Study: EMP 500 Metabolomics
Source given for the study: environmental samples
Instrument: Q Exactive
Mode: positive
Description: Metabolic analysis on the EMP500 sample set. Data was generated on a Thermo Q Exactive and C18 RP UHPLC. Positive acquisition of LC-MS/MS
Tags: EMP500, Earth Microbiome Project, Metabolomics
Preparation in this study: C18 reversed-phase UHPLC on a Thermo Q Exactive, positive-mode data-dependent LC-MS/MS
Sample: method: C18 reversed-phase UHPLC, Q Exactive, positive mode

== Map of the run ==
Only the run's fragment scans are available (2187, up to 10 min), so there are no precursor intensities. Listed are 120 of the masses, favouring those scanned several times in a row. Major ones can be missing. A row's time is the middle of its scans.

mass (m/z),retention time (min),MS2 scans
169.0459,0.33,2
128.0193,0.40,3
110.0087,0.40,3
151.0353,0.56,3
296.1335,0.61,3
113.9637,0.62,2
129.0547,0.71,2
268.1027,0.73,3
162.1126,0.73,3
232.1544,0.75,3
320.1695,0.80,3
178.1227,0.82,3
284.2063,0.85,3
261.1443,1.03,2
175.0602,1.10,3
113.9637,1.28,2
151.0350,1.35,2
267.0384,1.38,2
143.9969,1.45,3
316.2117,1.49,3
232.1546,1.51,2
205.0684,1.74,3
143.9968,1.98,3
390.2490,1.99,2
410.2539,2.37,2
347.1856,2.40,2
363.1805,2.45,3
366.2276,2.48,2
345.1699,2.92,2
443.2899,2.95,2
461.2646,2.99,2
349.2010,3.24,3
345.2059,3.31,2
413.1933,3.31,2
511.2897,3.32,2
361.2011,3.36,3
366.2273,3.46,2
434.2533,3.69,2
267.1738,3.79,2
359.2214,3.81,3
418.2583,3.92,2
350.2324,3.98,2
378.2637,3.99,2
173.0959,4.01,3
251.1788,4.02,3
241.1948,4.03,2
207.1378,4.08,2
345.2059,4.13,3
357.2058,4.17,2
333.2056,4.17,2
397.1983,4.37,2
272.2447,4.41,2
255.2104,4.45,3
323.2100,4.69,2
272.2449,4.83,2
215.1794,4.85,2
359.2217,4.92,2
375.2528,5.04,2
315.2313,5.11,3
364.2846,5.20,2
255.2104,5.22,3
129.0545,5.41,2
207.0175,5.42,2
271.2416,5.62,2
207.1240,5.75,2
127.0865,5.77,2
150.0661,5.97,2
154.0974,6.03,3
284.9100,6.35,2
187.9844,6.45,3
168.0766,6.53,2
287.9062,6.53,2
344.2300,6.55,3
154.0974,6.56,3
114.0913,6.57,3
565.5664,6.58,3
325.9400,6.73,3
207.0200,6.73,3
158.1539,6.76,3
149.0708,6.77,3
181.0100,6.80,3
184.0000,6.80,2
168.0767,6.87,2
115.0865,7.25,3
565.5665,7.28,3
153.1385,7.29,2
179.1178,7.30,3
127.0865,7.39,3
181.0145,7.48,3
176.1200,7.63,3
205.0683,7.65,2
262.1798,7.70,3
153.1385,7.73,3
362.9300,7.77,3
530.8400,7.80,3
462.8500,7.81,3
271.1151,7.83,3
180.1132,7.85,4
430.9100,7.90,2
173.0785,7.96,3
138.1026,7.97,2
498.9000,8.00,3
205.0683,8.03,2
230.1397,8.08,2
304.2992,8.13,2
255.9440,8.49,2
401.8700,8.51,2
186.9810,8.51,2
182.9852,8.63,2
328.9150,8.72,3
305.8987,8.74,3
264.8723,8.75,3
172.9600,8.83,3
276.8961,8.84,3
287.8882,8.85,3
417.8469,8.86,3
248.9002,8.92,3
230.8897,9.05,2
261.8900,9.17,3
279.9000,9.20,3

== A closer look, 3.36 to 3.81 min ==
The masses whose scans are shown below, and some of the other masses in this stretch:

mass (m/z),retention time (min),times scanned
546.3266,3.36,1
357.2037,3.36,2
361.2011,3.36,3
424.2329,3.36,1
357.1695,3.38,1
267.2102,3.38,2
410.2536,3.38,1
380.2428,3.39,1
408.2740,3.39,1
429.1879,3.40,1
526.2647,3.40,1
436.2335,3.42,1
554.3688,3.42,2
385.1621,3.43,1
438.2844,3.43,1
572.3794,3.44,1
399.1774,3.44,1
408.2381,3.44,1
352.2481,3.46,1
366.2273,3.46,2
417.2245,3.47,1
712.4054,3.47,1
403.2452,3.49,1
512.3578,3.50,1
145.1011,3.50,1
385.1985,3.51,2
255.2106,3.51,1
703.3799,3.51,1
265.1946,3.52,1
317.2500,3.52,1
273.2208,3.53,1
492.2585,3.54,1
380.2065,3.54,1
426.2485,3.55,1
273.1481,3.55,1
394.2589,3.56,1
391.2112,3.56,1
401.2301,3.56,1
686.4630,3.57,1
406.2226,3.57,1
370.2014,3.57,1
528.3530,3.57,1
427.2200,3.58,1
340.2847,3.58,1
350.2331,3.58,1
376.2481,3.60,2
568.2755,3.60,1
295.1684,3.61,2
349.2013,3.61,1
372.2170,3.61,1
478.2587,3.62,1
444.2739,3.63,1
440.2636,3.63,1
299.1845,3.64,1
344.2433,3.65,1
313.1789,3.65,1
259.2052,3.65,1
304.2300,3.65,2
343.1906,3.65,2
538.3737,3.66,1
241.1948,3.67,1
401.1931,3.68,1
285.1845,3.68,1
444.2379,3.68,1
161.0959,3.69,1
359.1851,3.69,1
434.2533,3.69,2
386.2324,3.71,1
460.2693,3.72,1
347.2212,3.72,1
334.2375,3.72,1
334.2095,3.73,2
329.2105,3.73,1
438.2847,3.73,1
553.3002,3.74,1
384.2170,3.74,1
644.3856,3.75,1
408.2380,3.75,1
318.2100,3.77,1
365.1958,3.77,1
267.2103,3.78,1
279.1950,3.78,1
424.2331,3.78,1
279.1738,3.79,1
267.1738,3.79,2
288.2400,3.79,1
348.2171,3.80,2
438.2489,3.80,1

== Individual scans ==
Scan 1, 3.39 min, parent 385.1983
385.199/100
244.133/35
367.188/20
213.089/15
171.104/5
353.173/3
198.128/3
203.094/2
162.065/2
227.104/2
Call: Best ion formula, uncertain: C21H30NaO5+. Another ion of the same compound would help confirm this.

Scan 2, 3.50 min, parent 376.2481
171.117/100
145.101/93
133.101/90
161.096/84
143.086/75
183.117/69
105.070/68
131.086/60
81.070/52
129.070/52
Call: Tentative formulas, best first: C22H34NO4+ 0.86. Under C22H34NO4+: assigned product ions: 183.117 C14H15+, 171.117 C13H15+, 161.096 C11H13O+, 145.101 C11H13+, 143.086 C11H11+, 133.101 C10H13+, 131.086 C10H11+, 129.070 C10H9+, 105.070 C8H9+, 81.070 C6H9+.

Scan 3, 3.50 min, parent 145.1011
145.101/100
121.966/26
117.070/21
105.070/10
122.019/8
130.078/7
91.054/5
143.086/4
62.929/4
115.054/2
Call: Composition C11H13+; not identified further. Confidence 1.00.
Peaks:
  m/z 91.054 C7H7+ loss of C4H6
  m/z 105.070 C8H9+ loss of C3H4
  m/z 115.054 C9H7+ loss of C2H6
  m/z 117.070 C9H9+ loss of C2H4
  m/z 130.078 C10H10+•
  m/z 145.101 C11H13+ (precursor)

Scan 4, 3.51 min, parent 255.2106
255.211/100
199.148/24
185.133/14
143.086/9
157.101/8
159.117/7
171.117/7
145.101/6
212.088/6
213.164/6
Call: Composition C19H27+; not identified further. Confidence 0.99.
Peaks:
  m/z 143.086 C11H11+
  m/z 145.101 C11H13+
  m/z 157.101 C12H13+ loss of C7H14
  m/z 159.117 C12H15+ loss of C7H12
  m/z 171.117 C13H15+ loss of C6H12
  m/z 185.133 C14H17+ loss of C5H10
  m/z 199.148 C15H19+ loss of C4H8
  m/z 213.164 C16H21+ loss of C3H6
  m/z 255.211 C19H27+ (precursor)

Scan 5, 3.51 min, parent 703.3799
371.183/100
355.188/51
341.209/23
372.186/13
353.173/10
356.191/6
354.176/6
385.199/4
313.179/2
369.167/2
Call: Best ion formula, uncertain: C40H56NaO9+. Confidence 0.61.
Peaks:
  m/z 341.209 C20H30NaO3+
  m/z 353.173 C20H26NaO4+
  m/z 355.188 C20H28NaO4+
  m/z 385.199 C21H30NaO5+

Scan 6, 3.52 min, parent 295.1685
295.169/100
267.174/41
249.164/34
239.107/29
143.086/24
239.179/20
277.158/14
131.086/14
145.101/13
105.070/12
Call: Composition C20H23O2+; not identified further. Confidence 1.00.
Peaks:
  m/z 105.070 C8H9+
  m/z 131.086 C10H11+
  m/z 143.086 C11H11+
  m/z 145.101 C11H13+
  m/z 239.107 C16H15O2+ loss of C4H8
  m/z 239.179 C18H23+ loss of C2O2
  m/z 249.164 C19H21+ loss of CH2O2
  m/z 267.174 C19H23O+ loss of CO
  m/z 277.158 C20H21O+ loss of H2O
  m/z 295.169 C20H23O2+ (precursor)

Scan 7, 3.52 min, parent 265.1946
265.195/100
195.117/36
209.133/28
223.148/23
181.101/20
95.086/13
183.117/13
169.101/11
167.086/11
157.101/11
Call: Composition C20H25+; not identified further. Confidence 0.99.
Peaks:
  m/z 95.086 C7H11+
  m/z 157.101 C12H13+
  m/z 167.086 C13H11+ loss of C7H14
  m/z 169.101 C13H13+ loss of C7H12
  m/z 181.101 C14H13+ loss of C6H12
  m/z 183.117 C14H15+ loss of C6H10
  m/z 195.117 C15H15+ loss of C5H10
  m/z 209.133 C16H17+ loss of C4H8
  m/z 223.148 C17H19+ loss of C3H6
  m/z 265.195 C20H25+ (precursor)

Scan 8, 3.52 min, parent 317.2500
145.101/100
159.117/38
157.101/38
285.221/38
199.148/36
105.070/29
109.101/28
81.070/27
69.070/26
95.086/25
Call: Low-mass fragments fit 109.101 C8H13+, 105.070 C8H9+, 95.086 C7H11+, 81.070 C6H9+, 69.070 C5H9+. Tentative formulas, best first: C18H37O2S+ 0.11.

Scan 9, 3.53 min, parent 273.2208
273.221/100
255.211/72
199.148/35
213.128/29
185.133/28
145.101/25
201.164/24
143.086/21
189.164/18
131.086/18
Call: Composition C19H29O+; not identified further. Confidence 0.99.
Peaks:
  m/z 131.086 C10H11+
  m/z 143.086 C11H11+
  m/z 145.101 C11H13+
  m/z 185.133 C14H17+ loss of C5H12O
  m/z 189.164 C14H21+ loss of C5H8O
  m/z 199.148 C15H19+ loss of C4H10O
  m/z 201.164 C15H21+ loss of C4H8O
  m/z 255.211 C19H27+ loss of H2O
  m/z 273.221 C19H29O+ (precursor)

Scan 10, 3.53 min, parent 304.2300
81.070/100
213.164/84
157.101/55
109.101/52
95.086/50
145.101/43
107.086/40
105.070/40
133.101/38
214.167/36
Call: Low-mass fragments fit 95.086 C7H11+, 81.070 C6H9+.

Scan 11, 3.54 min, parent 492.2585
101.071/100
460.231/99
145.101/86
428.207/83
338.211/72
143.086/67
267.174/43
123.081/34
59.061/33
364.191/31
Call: Best ion formula, uncertain: C26H38NO8+. Confidence 0.84.
Peaks:
  m/z 123.081 C8H11O+
  m/z 143.086 C11H11+
  m/z 145.101 C11H13+
  m/z 267.174 C19H23O+
  m/z 338.211 C22H28NO2+
  m/z 364.191 C23H26NO3+
  m/z 428.207 C24H30NO6+
  m/z 460.231 C25H34NO7+ loss of CH4O

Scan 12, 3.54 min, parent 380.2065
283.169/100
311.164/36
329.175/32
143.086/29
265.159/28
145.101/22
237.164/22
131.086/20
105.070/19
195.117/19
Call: C20H30NO6+; most likely C20H26O6 as [M+NH4]+. No structure assigned. Confidence 0.99.
Peaks:
  m/z 105.070 C8H9+
  m/z 131.086 C10H11+
  m/z 143.086 C11H11+
  m/z 145.101 C11H13+
  m/z 195.117 C15H15+
  m/z 237.164 C18H21+
  m/z 265.159 C19H21O+
  m/z 283.169 C19H23O2+

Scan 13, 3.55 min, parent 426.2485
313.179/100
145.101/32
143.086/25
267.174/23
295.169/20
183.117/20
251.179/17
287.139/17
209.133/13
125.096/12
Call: C22H36NO7+; most likely C22H32O7 as [M+NH4]+. No structure assigned. Confidence 0.99.
Peaks:
  m/z 125.096 C8H13O+
  m/z 143.086 C11H11+
  m/z 145.101 C11H13+
  m/z 183.117 C14H15+
  m/z 209.133 C16H17+
  m/z 251.179 C19H23+
  m/z 267.174 C19H23O+
  m/z 295.169 C20H23O2+
  m/z 313.179 C20H25O3+

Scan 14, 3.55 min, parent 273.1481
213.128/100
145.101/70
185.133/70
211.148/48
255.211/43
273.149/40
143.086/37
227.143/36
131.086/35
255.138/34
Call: Composition C17H21O3+; not identified further. Confidence 0.99.
Peaks:
  m/z 131.086 C10H11+
  m/z 143.086 C11H11+
  m/z 145.101 C11H13+
  m/z 185.133 C14H17+ loss of C3H4O3
  m/z 211.148 C16H19+ loss of CH2O3
  m/z 213.128 C15H17O+ loss of C2H4O2
  m/z 227.143 C16H19O+ loss of CH2O2
  m/z 255.138 C17H19O2+ loss of H2O
  m/z 273.149 C17H21O3+ (precursor)

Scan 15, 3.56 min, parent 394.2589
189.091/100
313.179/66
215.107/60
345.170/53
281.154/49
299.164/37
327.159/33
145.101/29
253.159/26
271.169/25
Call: C22H36NO5+; most likely C22H32O5 as [M+NH4]+. No structure assigned. Confidence 0.96.
Peaks:
  m/z 145.101 C11H13+
  m/z 189.091 C12H13O2+
  m/z 215.107 C14H15O2+
  m/z 281.154 C19H21O2+
  m/z 299.164 C19H23O3+
  m/z 313.179 C20H25O3+

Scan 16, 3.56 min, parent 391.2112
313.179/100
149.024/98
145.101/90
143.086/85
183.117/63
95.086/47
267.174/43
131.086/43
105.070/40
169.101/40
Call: C22H31O6+; most likely C22H30O6 as [M+H]+. No structure assigned. Confidence 0.84.
Peaks:
  m/z 95.086 C7H11+
  m/z 105.070 C8H9+
  m/z 131.086 C10H11+
  m/z 143.086 C11H11+
  m/z 145.101 C11H13+
  m/z 149.024 C8H5O3+
  m/z 169.101 C13H13+
  m/z 183.117 C14H15+
  m/z 267.174 C19H23O+
  m/z 313.179 C20H25O3+ loss of C2H6O3
Possible structures for C22H30O6 [M+H]+ (probability):
  C=C1C2CC3OC(O)C4C(C)(C)CCC5OC(=O)C(C2)(C1OC(C)=O)C3C54C: 0.05
  C=CC1(C)C=C2C(OC(C)=O)C3(O)OC(=O)C4(CCCC(C)(C)C34)C2(O)CC1: 0.05
  not listed: 0.90

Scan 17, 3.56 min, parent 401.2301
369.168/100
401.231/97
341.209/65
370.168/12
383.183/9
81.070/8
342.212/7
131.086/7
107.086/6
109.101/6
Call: Best ion formula, uncertain: C22H34NaO5+.

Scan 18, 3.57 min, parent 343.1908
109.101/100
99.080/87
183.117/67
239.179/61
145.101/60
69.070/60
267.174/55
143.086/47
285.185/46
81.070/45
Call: Best ion formula, uncertain: C21H27O4+. Confidence 0.76.
Peaks:
  m/z 69.070 C5H9+
  m/z 81.070 C6H9+
  m/z 99.080 C6H11O+
  m/z 109.101 C8H13+
  m/z 143.086 C11H11+
  m/z 145.101 C11H13+
  m/z 183.117 C14H15+
  m/z 239.179 C18H23+
  m/z 267.174 C19H23O+ loss of C2H4O3
  m/z 285.185 C19H25O2+ loss of C2H2O2

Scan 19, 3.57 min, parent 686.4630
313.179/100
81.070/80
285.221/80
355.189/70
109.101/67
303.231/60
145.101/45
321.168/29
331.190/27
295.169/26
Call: Tentative formulas, best first: C40H64NO8+ 0.56. Top candidate: [M+H]+ of C40H63NO8. Under C40H64NO8+: fragment formulas: 355.189 C22H27O4+, 331.190 C20H27O4+, 313.179 C20H25O3+, 303.231 C20H31O2+, 295.169 C20H23O2+, 285.221 C20H29O+, 145.101 C11H13+, 109.101 C8H13+, 81.070 C6H9+.

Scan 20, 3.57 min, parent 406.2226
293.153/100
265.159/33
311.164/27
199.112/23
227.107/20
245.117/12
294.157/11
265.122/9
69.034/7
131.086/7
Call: C22H32NO6+; most likely C22H28O6 as [M+NH4]+. No structure assigned. Confidence 0.98.
Peaks:
  m/z 69.034 C4H5O+
  m/z 131.086 C10H11+
  m/z 199.112 C14H15O+
  m/z 227.107 C15H15O2+
  m/z 245.117 C15H17O3+
  m/z 265.159 C19H21O+
  m/z 293.153 C20H21O2+
  m/z 311.164 C20H23O3+

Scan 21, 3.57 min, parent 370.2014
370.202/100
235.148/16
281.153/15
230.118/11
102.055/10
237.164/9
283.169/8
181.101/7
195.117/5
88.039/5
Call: Best ion formula, uncertain: C22H28NO4+. Confidence 0.78.
Peaks:
  m/z 88.039 C3H6NO2+
  m/z 102.055 C4H8NO2+
  m/z 181.101 C14H13+
  m/z 195.117 C15H15+
  m/z 230.118 C14H16NO2+
  m/z 235.148 C18H19+
  m/z 237.164 C18H21+
  m/z 281.153 C19H21O2+ loss of C3H7NO2
  m/z 283.169 C19H23O2+ loss of C3H5NO2
  m/z 370.202 C22H28NO4+ (precursor)

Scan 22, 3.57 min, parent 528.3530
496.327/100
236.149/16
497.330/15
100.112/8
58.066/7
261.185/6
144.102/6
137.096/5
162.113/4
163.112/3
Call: Best ion formula, uncertain: C28H50NO8+. A better scan would help confirm this. Confidence 0.66.
Peaks:
  m/z 137.096 C9H13O+
  m/z 236.149 C10H22NO5+
  m/z 261.185 C17H25O2+
  m/z 496.327 C27H46NO7+ loss of CH4O

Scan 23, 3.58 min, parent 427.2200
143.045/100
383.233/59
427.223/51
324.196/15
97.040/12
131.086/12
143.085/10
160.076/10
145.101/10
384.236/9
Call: Low-mass fragments fit 145.101 C11H13+, 143.085 C11H11+, 143.045 C5H7N2O3+, 131.086 C10H11+, 97.040 C4H5N2O+. Tentative formulas, best first: C24H31N2O5+ 0.43.

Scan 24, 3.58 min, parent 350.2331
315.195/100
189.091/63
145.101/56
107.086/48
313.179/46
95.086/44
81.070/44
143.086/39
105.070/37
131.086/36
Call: Best ion formula, uncertain: C20H32NO4+. Confidence 0.89.
Peaks:
  m/z 81.070 C6H9+
  m/z 95.086 C7H11+
  m/z 105.070 C8H9+
  m/z 107.086 C8H11+
  m/z 131.086 C10H11+
  m/z 143.086 C11H11+
  m/z 145.101 C11H13+
  m/z 189.091 C12H13O2+
  m/z 315.195 C20H27O3+ loss of H2O + NH3

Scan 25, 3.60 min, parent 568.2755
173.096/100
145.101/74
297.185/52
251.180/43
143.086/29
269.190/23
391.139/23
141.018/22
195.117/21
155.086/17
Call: Best ion formula, uncertain: C28H42NO11+. Confidence 0.79.
Peaks:
  m/z 141.018 C6H5O4+
  m/z 143.086 C11H11+
  m/z 145.101 C11H13+
  m/z 155.086 C12H11+
  m/z 173.096 C12H13O+
  m/z 195.117 C15H15+
  m/z 251.180 C19H23+
  m/z 269.190 C19H25O+
  m/z 297.185 C20H25O2+
  m/z 391.139 C20H23O8+

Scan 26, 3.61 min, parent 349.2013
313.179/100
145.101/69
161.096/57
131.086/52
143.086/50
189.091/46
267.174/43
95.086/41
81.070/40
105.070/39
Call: Composition C20H29O5+; not identified further. Confidence 1.00.
Peaks:
  m/z 81.070 C6H9+
  m/z 95.086 C7H11+
  m/z 105.070 C8H9+
  m/z 131.086 C10H11+
  m/z 143.086 C11H11+
  m/z 145.101 C11H13+
  m/z 161.096 C11H13O+
  m/z 189.091 C12H13O2+
  m/z 267.174 C19H23O+
  m/z 313.179 C20H25O3+ loss of 2 H2O

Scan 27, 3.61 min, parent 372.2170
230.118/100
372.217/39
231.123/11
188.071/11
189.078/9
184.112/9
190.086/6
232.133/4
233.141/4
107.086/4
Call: Composition C22H30NO4+; not identified further. Confidence 1.00.
Peaks:
  m/z 184.112 C13H14N+
  m/z 188.071 C11H10NO2+
  m/z 190.086 C11H12NO2+
  m/z 230.118 C14H16NO2+
  m/z 232.133 C14H18NO2+
  m/z 372.217 C22H30NO4+ (precursor)

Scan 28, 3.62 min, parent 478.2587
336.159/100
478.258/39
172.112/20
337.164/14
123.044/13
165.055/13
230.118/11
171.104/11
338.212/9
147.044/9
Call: Composition C29H36NO5+; not identified further. Confidence 0.96.
Peaks:
  m/z 123.044 C7H7O2+
  m/z 147.044 C9H7O2+
  m/z 165.055 C9H9O3+
  m/z 171.104 C12H13N+•
  m/z 172.112 C12H14N+
  m/z 230.118 C14H16NO2+
  m/z 336.159 C21H22NO3+
  m/z 338.212 C22H28NO2+
  m/z 478.258 C29H36NO5+ (precursor)

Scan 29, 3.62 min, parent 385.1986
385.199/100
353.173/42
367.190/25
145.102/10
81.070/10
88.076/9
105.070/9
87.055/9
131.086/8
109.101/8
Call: C21H30NaO5+; most likely C21H30O5 as [M+Na]+. No structure assigned. Confidence 0.97.
Peaks:
  m/z 81.070 C6H9+
  m/z 105.070 C8H9+
  m/z 109.101 C8H13+
  m/z 131.086 C10H11+
  m/z 145.102 C11H13+
  m/z 353.173 C20H26NaO4+ loss of CH4O
  m/z 367.190 C21H28NaO4+ loss of H2O
  m/z 385.199 C21H30NaO5+ (precursor)

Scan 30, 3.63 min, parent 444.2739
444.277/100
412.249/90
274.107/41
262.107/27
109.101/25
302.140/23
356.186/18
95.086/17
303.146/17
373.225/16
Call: Precursor loses CH4O to 412.249. Tentative formulas, best first: C26H38NO5+ 0.79. Under C26H38NO5+: fragments: 412.249 C25H34NO4+, 356.186 C21H26NO4+, 302.140 C17H20NO4+, 274.107 C15H16NO4+, 262.107 C14H16NO4+, 109.101 C8H13+, 95.086 C7H11+.

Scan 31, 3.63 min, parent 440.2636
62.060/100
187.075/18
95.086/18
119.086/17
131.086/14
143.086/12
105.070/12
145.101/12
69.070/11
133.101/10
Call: Tentative formulas, best first: C23H38NO7+ 0.81. Under C23H38NO7+: assigned product ions: 187.075 C12H11O2+, 145.101 C11H13+, 143.086 C11H11+, 133.101 C10H13+, 131.086 C10H11+, 119.086 C9H11+, 105.070 C8H9+, 95.086 C7H11+, 69.070 C5H9+.

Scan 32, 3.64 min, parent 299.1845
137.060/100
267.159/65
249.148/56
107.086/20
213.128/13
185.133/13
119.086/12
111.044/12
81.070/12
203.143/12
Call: C16H27O5+; most likely C16H26O5 as [M+H]+. No structure assigned. Confidence 0.95.
Peaks:
  m/z 81.070 C6H9+
  m/z 107.086 C8H11+
  m/z 111.044 C6H7O2+
  m/z 119.086 C9H11+
  m/z 137.060 C8H9O2+
  m/z 185.133 C14H17+
  m/z 203.143 C14H19O+
  m/z 213.128 C15H17O+
  m/z 249.148 C15H21O3+
  m/z 267.159 C15H23O4+ loss of CH4O
Possible structures for C16H26O5 [M+H]+ (probability):
  9-(2-methoxy-3,4-dimethyl-5-oxofuran-2-yl)nonanoic acid, COC1(CCCCCCCCC(=O)O)OC(=O)C(C)=C1C (in silico): 0.13
  not listed: 0.87

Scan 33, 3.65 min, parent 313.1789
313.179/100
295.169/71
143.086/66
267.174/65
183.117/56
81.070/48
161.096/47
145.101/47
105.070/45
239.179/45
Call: Level 3: related to the [M+H-H2O]+ ion of 7-hydroxy-1,4a-dimethyl-9-oxo-7-propan-2-yl-2,3,4,4b,5,6,10,10a-octahydrophenanthrene-1-carboxylic acid, CC(C)C1(O)C=C2C(=O)CC3C(C)(C(=O)O)CCCC3(C)C2CC1, with -H4 (-4.0313 Da). Ion formula C20H25O3+. Treat the relationship as a lead only.
Peaks:
  m/z 81.070 C6H9+
  m/z 105.070 C8H9+
  m/z 143.086 C11H11+
  m/z 145.101 C11H13+
  m/z 161.096 C11H13O+
  m/z 183.117 C14H15+
  m/z 239.179 C18H23+ loss of C2H2O3
  m/z 267.174 C19H23O+ loss of CH2O2
  m/z 295.169 C20H23O2+ loss of H2O
  m/z 313.179 C20H25O3+ (precursor)

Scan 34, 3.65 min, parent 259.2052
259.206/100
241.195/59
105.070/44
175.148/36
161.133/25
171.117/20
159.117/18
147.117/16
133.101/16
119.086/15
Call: Composition C18H27O+; not identified further. Confidence 1.00.
Peaks:
  m/z 105.070 C8H9+
  m/z 119.086 C9H11+
  m/z 133.101 C10H13+
  m/z 147.117 C11H15+
  m/z 159.117 C12H15+
  m/z 161.133 C12H17+ loss of C6H10O
  m/z 171.117 C13H15+ loss of C5H12O
  m/z 175.148 C13H19+ loss of C5H8O
  m/z 241.195 C18H25+ loss of H2O
  m/z 259.206 C18H27O+ (precursor)

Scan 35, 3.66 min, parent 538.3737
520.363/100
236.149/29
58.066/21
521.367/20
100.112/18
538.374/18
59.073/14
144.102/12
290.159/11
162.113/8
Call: Best ion formula, uncertain: C30H52NO7+. This spectrum alone may not be enough to confirm it. Confidence 0.58.
Peaks:
  m/z 58.066 C3H8N+
  m/z 100.112 C6H14N+
  m/z 144.102 C7H14NO2+
  m/z 162.113 C7H16NO3+
  m/z 236.149 C10H22NO5+
  m/z 290.159 C13H24NO6+
  m/z 520.363 C30H50NO6+ loss of H2O
  m/z 538.374 C30H52NO7+ (precursor)
Possible structures for C30H51NO7 [M+H]+ (probability):
  LDGCC 20:4, CCC=CCC=CCC=CCC=CCCCCCCC(=O)OCC(O)COC(OCC[N+](C)(C)C)C(=O)[O-]: 0.19
  not listed: 0.81

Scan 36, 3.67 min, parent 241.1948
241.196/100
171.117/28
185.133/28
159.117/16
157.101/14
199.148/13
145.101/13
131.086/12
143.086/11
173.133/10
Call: Composition C18H25+; not identified further. Confidence 0.99.
Peaks:
  m/z 131.086 C10H11+
  m/z 143.086 C11H11+ loss of C7H14
  m/z 145.101 C11H13+ loss of C7H12
  m/z 157.101 C12H13+ loss of C6H12
  m/z 159.117 C12H15+ loss of C6H10
  m/z 171.117 C13H15+ loss of C5H10
  m/z 173.133 C13H17+ loss of C5H8
  m/z 185.133 C14H17+ loss of C4H8
  m/z 199.148 C15H19+ loss of C3H6
  m/z 241.196 C18H25+ (precursor)

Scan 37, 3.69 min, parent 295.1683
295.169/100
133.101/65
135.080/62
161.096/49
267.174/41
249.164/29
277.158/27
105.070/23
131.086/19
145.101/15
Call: Composition C20H23O2+; not identified further. Confidence 1.00.
Peaks:
  m/z 105.070 C8H9+
  m/z 131.086 C10H11+
  m/z 133.101 C10H13+
  m/z 135.080 C9H11O+
  m/z 145.101 C11H13+
  m/z 161.096 C11H13O+
  m/z 249.164 C19H21+ loss of CH2O2
  m/z 267.174 C19H23O+ loss of CO
  m/z 277.158 C20H21O+ loss of H2O
  m/z 295.169 C20H23O2+ (precursor)

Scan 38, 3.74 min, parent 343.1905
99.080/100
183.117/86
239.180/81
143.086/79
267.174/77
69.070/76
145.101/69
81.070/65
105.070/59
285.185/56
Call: Best ion formula, uncertain: C21H27O4+. Confidence 0.76.
Peaks:
  m/z 69.070 C5H9+
  m/z 81.070 C6H9+
  m/z 99.080 C6H11O+
  m/z 105.070 C8H9+
  m/z 143.086 C11H11+
  m/z 145.101 C11H13+
  m/z 183.117 C14H15+
  m/z 239.180 C18H23+
  m/z 267.174 C19H23O+ loss of C2H4O3
  m/z 285.185 C19H25O2+ loss of C2H2O2

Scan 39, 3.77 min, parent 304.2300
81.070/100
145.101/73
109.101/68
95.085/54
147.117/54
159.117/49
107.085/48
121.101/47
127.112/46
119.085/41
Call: Low-mass fragments fit 95.085 C7H11+, 81.070 C6H9+. Tentative formulas, best first: C16H34NO2S+ 0.25.

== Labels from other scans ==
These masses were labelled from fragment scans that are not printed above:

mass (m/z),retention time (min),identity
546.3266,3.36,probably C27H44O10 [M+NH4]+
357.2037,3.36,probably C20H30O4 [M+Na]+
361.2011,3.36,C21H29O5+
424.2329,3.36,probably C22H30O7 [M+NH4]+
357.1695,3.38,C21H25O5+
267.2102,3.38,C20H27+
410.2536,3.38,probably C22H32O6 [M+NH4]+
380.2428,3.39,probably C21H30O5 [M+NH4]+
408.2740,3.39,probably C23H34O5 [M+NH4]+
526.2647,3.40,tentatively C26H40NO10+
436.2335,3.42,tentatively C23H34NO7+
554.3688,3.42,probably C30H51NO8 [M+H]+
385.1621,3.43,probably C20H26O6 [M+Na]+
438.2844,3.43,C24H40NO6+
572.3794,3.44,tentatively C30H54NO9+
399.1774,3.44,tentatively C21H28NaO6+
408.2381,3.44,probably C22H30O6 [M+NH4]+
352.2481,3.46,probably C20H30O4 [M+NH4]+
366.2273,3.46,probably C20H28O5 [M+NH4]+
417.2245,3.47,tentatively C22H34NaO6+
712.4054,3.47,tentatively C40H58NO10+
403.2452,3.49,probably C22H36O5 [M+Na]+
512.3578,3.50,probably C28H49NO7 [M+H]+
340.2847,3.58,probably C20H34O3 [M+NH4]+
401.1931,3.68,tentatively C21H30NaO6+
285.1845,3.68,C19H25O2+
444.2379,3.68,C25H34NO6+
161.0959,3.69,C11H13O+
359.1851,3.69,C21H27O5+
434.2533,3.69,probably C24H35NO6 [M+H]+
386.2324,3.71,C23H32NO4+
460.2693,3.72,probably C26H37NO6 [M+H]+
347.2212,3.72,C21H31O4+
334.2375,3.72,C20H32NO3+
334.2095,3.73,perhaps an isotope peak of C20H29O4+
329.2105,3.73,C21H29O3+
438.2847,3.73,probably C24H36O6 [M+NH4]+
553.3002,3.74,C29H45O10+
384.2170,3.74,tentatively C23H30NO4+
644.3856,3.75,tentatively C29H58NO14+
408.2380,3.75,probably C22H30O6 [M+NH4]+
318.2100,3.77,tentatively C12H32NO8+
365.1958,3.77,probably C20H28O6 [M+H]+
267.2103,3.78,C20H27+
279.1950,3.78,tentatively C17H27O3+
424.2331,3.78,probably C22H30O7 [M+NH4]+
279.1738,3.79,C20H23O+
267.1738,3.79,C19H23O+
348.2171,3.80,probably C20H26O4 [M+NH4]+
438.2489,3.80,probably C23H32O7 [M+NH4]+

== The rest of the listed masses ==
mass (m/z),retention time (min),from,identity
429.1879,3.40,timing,probably [M+Na]+ of the molecule that gives 424.2329 (C22H30O7)
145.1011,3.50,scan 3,C11H13+
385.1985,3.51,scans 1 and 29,probably C21H30O5 [M+Na]+
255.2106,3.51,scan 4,C19H27+
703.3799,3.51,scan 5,tentatively C40H56NaO9+
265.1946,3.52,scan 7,C20H25+
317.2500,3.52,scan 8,unassigned
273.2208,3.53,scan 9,C19H29O+
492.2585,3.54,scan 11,tentatively C26H38NO8+
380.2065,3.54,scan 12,probably C20H26O6 [M+NH4]+
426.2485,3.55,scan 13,probably C22H32O7 [M+NH4]+
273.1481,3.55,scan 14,C17H21O3+
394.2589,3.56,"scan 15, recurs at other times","probably C22H32O5 [M+NH4]+ (perhaps background, or a peak's tail)"
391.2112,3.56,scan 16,probably C22H30O6 [M+H]+
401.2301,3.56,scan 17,tentatively C22H34NaO5+
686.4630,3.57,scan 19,unassigned
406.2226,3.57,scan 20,probably C22H28O6 [M+NH4]+
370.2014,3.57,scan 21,tentatively C22H28NO4+
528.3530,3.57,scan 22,tentatively C28H50NO8+
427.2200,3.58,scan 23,unassigned
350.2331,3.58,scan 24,tentatively C20H32NO4+
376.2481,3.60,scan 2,unassigned
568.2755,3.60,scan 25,tentatively C28H42NO11+
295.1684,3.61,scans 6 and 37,C20H23O2+
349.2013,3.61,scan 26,C20H29O5+
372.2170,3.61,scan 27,C22H30NO4+
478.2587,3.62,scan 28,C29H36NO5+
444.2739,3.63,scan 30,unassigned
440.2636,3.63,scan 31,unassigned
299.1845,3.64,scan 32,probably C16H26O5 [M+H]+
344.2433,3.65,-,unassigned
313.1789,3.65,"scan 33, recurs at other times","C20H25O3+ (perhaps background, or a peak's tail)"
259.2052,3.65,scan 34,C18H27O+
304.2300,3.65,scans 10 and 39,unassigned
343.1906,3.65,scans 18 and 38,tentatively C21H27O4+
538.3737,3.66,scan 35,tentatively C30H52NO7+
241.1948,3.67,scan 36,C18H25+
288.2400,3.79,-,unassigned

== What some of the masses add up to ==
- At 3.36 min, 2 masses probably come from one molecule, C22H30O7: 424.2329 [M+NH4]+ and 429.1879 [M+Na]+.